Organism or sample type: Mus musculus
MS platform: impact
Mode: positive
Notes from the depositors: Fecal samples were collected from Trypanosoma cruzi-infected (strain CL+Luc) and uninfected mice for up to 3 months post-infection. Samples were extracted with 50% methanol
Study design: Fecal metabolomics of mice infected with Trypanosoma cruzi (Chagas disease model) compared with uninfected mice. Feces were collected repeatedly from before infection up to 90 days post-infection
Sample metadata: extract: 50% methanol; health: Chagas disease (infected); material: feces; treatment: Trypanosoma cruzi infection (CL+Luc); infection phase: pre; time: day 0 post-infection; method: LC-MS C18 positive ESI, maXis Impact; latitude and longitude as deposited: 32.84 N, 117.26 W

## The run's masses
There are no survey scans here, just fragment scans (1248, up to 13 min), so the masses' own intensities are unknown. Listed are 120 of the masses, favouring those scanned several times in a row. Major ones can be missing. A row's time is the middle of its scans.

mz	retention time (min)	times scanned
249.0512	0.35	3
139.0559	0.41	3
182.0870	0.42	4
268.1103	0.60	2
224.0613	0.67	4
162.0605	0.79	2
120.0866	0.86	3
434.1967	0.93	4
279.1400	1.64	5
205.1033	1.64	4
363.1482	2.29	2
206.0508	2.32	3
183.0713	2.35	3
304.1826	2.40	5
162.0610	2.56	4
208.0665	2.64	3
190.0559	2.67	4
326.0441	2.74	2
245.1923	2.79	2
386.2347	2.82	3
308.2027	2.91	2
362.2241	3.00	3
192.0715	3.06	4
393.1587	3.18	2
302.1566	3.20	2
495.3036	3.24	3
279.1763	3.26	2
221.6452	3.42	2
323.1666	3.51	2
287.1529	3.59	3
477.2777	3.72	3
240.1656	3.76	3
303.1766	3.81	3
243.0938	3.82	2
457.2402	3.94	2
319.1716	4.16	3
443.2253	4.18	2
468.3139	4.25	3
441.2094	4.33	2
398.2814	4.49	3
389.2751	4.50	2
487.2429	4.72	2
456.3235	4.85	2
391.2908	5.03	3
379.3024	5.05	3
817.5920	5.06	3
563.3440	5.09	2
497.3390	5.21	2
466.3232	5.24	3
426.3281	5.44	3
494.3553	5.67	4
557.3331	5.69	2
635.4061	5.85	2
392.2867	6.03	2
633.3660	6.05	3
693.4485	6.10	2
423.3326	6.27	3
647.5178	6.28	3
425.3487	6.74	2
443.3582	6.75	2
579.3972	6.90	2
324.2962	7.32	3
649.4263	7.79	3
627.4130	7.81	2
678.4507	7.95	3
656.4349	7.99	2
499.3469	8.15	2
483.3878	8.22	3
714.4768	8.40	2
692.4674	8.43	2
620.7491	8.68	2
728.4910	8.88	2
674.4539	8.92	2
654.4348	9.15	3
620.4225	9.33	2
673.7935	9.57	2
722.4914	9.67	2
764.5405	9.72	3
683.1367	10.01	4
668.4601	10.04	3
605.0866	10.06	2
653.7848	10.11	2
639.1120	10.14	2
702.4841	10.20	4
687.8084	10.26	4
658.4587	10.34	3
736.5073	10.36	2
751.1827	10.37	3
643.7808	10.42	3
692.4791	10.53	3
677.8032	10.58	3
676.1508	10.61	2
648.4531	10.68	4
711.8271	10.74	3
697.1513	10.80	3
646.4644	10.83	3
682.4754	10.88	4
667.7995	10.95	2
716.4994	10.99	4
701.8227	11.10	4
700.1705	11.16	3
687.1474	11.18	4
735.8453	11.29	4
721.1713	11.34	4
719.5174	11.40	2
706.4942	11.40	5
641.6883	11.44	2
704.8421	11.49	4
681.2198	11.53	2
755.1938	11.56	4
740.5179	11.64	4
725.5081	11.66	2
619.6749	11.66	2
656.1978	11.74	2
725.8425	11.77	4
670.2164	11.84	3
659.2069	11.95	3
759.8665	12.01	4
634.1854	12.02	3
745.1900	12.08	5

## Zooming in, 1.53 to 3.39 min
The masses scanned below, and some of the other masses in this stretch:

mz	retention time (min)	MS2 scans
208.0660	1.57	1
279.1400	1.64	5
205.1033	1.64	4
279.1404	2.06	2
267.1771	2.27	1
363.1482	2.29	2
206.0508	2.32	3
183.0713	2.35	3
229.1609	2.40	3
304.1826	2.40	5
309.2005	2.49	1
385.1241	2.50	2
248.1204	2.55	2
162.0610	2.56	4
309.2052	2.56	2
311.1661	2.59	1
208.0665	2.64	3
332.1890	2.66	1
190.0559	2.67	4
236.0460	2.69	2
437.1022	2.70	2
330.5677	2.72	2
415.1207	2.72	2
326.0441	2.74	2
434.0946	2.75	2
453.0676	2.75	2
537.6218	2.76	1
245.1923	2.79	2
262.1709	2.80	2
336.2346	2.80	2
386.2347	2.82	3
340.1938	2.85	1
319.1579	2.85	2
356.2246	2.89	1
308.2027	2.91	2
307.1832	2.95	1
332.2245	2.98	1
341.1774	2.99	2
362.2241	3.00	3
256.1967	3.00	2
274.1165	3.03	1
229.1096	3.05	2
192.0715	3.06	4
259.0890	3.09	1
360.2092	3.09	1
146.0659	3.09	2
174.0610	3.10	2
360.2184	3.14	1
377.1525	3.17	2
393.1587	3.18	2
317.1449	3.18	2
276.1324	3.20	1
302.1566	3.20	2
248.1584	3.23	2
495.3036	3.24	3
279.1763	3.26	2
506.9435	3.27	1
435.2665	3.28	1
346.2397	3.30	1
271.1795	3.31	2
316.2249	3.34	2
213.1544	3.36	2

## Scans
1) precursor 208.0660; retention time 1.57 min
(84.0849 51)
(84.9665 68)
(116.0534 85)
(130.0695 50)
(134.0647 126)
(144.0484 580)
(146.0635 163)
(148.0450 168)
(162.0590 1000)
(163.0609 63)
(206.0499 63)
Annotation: Best ion formula, uncertain: C7H14NO4S+. A better scan would help confirm this. Confidence 0.79.

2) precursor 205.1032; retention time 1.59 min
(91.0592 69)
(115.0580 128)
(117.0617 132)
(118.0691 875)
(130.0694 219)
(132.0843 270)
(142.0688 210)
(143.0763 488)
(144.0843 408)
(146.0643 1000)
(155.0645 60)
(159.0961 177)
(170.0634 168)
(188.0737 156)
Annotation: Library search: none. Candidate ion formulas, none certain: C8H17N2O2S+, score 0.56. The first would be C8H16N2O2S as [M+H]+.

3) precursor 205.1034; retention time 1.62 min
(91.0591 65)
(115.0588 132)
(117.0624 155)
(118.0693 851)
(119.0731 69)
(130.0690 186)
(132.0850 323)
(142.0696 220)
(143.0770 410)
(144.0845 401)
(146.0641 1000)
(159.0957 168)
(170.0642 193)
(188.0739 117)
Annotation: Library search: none. Candidate ion formulas, none certain: C8H17N2O2S+, score 0.53. The first would be C8H16N2O2S as [M+H]+.

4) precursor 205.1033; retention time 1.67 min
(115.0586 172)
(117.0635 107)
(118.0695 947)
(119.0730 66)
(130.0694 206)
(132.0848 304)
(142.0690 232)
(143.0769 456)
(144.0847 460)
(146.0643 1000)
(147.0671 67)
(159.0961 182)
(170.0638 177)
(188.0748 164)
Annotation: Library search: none. Candidate ion formulas, none certain: C8H17N2O2S+, score 0.56. The first would be C8H16N2O2S as [M+H]+.

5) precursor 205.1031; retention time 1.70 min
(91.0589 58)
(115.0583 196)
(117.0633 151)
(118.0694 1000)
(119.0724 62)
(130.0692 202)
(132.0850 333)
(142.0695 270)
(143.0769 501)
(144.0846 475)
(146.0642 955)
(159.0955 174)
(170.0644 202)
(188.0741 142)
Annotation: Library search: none. Candidate ion formulas, none certain: C8H17N2O2S+, score 0.53. The first would be C8H16N2O2S as [M+H]+. If C8H17N2O2S+: assigned product ions: 146.0642 C6H12NOS+, 144.0846 C7H14NS+, 132.0850 C6H14NS+, 118.0694 C5H12NS+.

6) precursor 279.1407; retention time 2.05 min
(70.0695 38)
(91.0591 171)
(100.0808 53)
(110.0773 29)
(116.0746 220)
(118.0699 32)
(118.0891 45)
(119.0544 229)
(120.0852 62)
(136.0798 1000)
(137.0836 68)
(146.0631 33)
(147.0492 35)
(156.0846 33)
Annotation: Best ion formula, uncertain: C19H19O2+. This spectrum alone may not be enough to confirm it. Some main peaks are unassigned, so the spectrum may be mixed.

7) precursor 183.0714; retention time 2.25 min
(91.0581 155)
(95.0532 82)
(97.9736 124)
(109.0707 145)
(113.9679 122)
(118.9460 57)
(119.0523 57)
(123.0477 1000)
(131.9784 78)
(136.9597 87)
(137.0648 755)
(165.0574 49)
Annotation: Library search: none. Formula: undetermined. Losses from the precursor: CH2O2 to 137.0648, C2H2O3 to 109.0707.

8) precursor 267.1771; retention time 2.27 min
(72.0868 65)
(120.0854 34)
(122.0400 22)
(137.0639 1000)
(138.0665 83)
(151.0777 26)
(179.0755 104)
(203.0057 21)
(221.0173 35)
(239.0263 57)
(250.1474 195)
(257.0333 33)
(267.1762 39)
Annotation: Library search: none. Candidate ion formulas, none certain: C11H27N2O3S+, score 0.24.

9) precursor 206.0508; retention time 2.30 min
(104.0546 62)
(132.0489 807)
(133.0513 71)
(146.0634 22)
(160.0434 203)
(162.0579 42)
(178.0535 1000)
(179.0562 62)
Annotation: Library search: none. Candidate ion formulas, none certain: C7H12NO4S+, score 0.52. The first would be C7H11NO4S as [M+H]+. Losses from the precursor: C2H2O3 to 132.0489.

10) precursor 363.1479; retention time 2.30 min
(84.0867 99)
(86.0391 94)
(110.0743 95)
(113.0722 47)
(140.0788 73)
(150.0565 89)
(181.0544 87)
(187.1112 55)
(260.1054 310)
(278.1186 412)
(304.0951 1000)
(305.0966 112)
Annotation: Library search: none. Candidate ion formulas, none certain: C20H19N4O3+, score 0.08.

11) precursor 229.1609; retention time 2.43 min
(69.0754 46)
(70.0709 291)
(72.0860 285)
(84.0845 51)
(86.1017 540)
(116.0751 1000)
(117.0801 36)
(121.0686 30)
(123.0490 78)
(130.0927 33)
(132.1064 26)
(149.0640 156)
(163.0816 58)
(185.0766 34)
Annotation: Best ion formula, uncertain: C16H21O+. May be an in-source fragment. Some main peaks are unassigned, so the spectrum may be mixed.

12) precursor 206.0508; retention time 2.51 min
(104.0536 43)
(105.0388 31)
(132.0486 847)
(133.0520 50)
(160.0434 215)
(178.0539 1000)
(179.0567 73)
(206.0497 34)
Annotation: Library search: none. Candidate ion formulas, none certain: C7H12NO4S+, score 0.64. The first would be C7H11NO4S as [M+H]+.

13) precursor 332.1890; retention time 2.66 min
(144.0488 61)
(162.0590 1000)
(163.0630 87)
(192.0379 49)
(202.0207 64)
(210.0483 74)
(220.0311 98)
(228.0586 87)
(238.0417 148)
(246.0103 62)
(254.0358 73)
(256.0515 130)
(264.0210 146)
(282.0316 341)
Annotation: Best ion formula, uncertain: C19H26NO4+. Some main peaks are unassigned, so the spectrum may be mixed.

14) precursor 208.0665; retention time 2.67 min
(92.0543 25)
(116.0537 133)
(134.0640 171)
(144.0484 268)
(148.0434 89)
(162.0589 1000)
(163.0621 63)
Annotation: Likely formula C7H13NO4S ([M+H]+, ion C7H14NO4S+). Confidence 0.83. Likely class: Carboxylic acids and derivatives.

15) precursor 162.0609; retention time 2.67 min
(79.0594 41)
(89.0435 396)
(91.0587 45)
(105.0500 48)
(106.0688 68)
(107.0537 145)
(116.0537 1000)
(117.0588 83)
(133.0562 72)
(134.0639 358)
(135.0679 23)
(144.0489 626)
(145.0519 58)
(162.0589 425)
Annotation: Fragment formulas: 144.0489 C6H10NOS+, 134.0639 C5H12NOS+, 116.0537 C5H10NS+, 107.0537 C4H11OS+, 106.0688 C4H12NS+, 89.0435 C4H9S+. Likely formula C6H11NO2S ([M+H]+, ion C6H12NO2S+). Confidence 0.83.

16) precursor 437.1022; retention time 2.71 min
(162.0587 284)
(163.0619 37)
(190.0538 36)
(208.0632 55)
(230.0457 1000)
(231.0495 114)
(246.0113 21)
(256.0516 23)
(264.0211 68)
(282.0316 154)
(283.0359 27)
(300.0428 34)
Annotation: Best ion formula, uncertain: C20H18N2NaO8+. A better scan would help confirm this. Confidence 0.84.

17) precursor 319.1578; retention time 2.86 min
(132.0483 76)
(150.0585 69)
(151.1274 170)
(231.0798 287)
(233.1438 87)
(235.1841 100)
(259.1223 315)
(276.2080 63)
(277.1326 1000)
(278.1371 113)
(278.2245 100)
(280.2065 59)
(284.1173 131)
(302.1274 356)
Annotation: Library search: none. Formula: undetermined.

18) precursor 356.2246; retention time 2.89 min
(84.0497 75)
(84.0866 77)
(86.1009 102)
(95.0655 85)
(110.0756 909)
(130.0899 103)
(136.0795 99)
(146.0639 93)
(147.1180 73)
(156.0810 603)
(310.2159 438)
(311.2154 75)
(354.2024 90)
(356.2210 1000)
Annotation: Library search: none. Formula: undetermined. Small ions: 147.1180 C11H15+.

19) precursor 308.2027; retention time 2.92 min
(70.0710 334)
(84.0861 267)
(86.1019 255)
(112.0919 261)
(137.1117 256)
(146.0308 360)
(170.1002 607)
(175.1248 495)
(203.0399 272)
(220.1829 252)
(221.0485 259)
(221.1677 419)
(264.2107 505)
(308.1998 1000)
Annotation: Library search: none. Formula: undetermined.

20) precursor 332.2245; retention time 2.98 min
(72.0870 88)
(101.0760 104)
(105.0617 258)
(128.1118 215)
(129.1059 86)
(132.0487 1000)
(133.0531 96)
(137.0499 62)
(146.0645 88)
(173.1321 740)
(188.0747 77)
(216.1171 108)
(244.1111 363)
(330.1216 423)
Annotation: Best ion formula, uncertain: C20H30NO3+. This spectrum alone may not be enough to confirm it. Some main peaks are unassigned, so the spectrum may be mixed.

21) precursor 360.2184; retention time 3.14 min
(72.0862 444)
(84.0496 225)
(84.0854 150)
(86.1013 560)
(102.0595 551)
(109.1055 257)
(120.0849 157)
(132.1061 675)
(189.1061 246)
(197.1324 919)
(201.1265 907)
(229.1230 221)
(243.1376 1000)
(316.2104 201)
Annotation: Likely formula C16H29N3O6 ([M+H]+, ion C16H30N3O6+).

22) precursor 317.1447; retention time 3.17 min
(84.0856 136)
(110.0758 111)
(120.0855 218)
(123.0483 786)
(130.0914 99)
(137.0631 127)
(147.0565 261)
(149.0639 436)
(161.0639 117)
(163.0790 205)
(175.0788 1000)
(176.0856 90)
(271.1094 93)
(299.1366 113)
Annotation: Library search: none. Candidate ion formulas, none certain: C16H21N4OS+, score 0.45.

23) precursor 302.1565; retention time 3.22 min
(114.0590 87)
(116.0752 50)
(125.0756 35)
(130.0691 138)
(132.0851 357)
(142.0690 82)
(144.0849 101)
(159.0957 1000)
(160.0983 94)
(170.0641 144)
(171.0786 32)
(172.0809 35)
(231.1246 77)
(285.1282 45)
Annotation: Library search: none. Candidate ion formulas, none certain: C13H24N3O3S+, score 0.20.

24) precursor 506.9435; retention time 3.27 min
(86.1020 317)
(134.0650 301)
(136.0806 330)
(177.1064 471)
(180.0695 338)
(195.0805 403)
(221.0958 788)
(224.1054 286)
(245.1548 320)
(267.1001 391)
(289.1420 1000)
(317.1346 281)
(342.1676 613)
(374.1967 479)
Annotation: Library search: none. Formula: undetermined.

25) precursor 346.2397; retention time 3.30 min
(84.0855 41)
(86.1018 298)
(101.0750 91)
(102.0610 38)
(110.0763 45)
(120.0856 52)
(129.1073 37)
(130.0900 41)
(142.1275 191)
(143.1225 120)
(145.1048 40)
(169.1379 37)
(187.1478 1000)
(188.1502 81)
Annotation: Best ion formula, uncertain: C21H32NO3+. A better scan would help confirm this. Confidence 0.75.

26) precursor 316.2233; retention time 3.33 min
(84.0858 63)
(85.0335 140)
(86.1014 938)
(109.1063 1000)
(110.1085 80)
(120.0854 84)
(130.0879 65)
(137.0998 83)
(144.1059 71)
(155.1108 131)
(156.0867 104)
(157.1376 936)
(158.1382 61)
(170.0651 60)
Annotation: Best ion formula, uncertain: C15H30N3O4+. A better scan would help confirm this. Some main peaks are unassigned, so the spectrum may be mixed.

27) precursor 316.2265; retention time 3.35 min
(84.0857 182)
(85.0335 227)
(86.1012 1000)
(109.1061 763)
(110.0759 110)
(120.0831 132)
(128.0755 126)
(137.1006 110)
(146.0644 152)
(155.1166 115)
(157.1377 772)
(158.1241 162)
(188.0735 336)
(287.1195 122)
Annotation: Best ion formula, uncertain: C15H30N3O4+. A better scan would help confirm this. Some main peaks are unassigned, so the spectrum may be mixed.

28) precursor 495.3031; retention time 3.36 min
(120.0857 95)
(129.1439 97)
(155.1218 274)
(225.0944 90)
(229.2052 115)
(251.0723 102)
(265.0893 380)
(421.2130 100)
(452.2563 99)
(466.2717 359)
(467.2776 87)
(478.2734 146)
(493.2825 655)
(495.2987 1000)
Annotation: Best ion formula, uncertain: C28H39N4O4+. A better scan would help confirm this. Confidence 0.64.

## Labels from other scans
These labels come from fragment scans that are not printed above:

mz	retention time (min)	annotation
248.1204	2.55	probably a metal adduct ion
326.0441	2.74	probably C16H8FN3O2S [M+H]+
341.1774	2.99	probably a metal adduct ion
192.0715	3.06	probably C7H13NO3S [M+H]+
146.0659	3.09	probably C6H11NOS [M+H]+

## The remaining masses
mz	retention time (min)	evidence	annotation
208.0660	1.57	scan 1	tentatively C7H14NO4S+
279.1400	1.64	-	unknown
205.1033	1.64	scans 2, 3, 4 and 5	unknown
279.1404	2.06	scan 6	tentatively C19H19O2+ (the spectrum may be mixed)
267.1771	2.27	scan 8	unknown
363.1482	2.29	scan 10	unknown
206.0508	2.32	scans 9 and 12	unknown
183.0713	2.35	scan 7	unknown
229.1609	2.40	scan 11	tentatively C16H21O+ (the spectrum may be mixed)
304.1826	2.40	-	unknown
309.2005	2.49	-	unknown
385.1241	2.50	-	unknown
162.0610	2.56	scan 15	probably C6H11NO2S [M+H]+
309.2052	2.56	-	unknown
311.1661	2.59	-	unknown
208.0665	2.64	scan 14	probably C7H13NO4S [M+H]+
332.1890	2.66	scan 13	tentatively C19H26NO4+ (the spectrum may be mixed)
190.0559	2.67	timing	probably [M+H-H2O]+ of the molecule that gives 208.0665 (C7H13NO4S)
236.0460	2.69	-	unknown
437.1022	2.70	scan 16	tentatively C20H18N2NaO8+
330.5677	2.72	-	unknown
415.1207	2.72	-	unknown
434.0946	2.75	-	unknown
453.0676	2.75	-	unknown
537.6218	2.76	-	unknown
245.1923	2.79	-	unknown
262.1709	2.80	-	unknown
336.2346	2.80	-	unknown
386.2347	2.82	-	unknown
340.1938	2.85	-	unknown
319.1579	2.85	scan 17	unknown
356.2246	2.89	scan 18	unknown
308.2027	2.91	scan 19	unknown
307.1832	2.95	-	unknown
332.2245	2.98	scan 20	tentatively C20H30NO3+ (the spectrum may be mixed)
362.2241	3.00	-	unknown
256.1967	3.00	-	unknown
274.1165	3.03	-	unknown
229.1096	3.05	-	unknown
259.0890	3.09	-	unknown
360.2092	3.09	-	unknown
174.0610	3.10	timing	probably [M+H-H2O]+ of the molecule that gives 192.0715 (C7H13NO3S)
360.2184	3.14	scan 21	probably C16H29N3O6 [M+H]+
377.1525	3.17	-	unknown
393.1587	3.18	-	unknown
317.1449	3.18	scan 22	unknown
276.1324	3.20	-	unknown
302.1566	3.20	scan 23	unknown
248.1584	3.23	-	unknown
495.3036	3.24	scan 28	tentatively C28H39N4O4+
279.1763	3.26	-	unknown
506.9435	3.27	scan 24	unknown
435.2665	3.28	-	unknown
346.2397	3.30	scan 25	tentatively C21H32NO3+
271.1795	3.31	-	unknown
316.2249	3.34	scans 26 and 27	tentatively C15H30N3O4+ (the spectrum may be mixed)
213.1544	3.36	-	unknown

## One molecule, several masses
- At 2.64 min, 2 masses probably come from one molecule, C7H13NO4S: 208.0665 [M+H]+ and 190.0559 [M+H-H2O]+.
- At 3.06 min, 2 masses probably come from one molecule, C7H13NO3S: 192.0715 [M+H]+ and 174.0610 [M+H-H2O]+.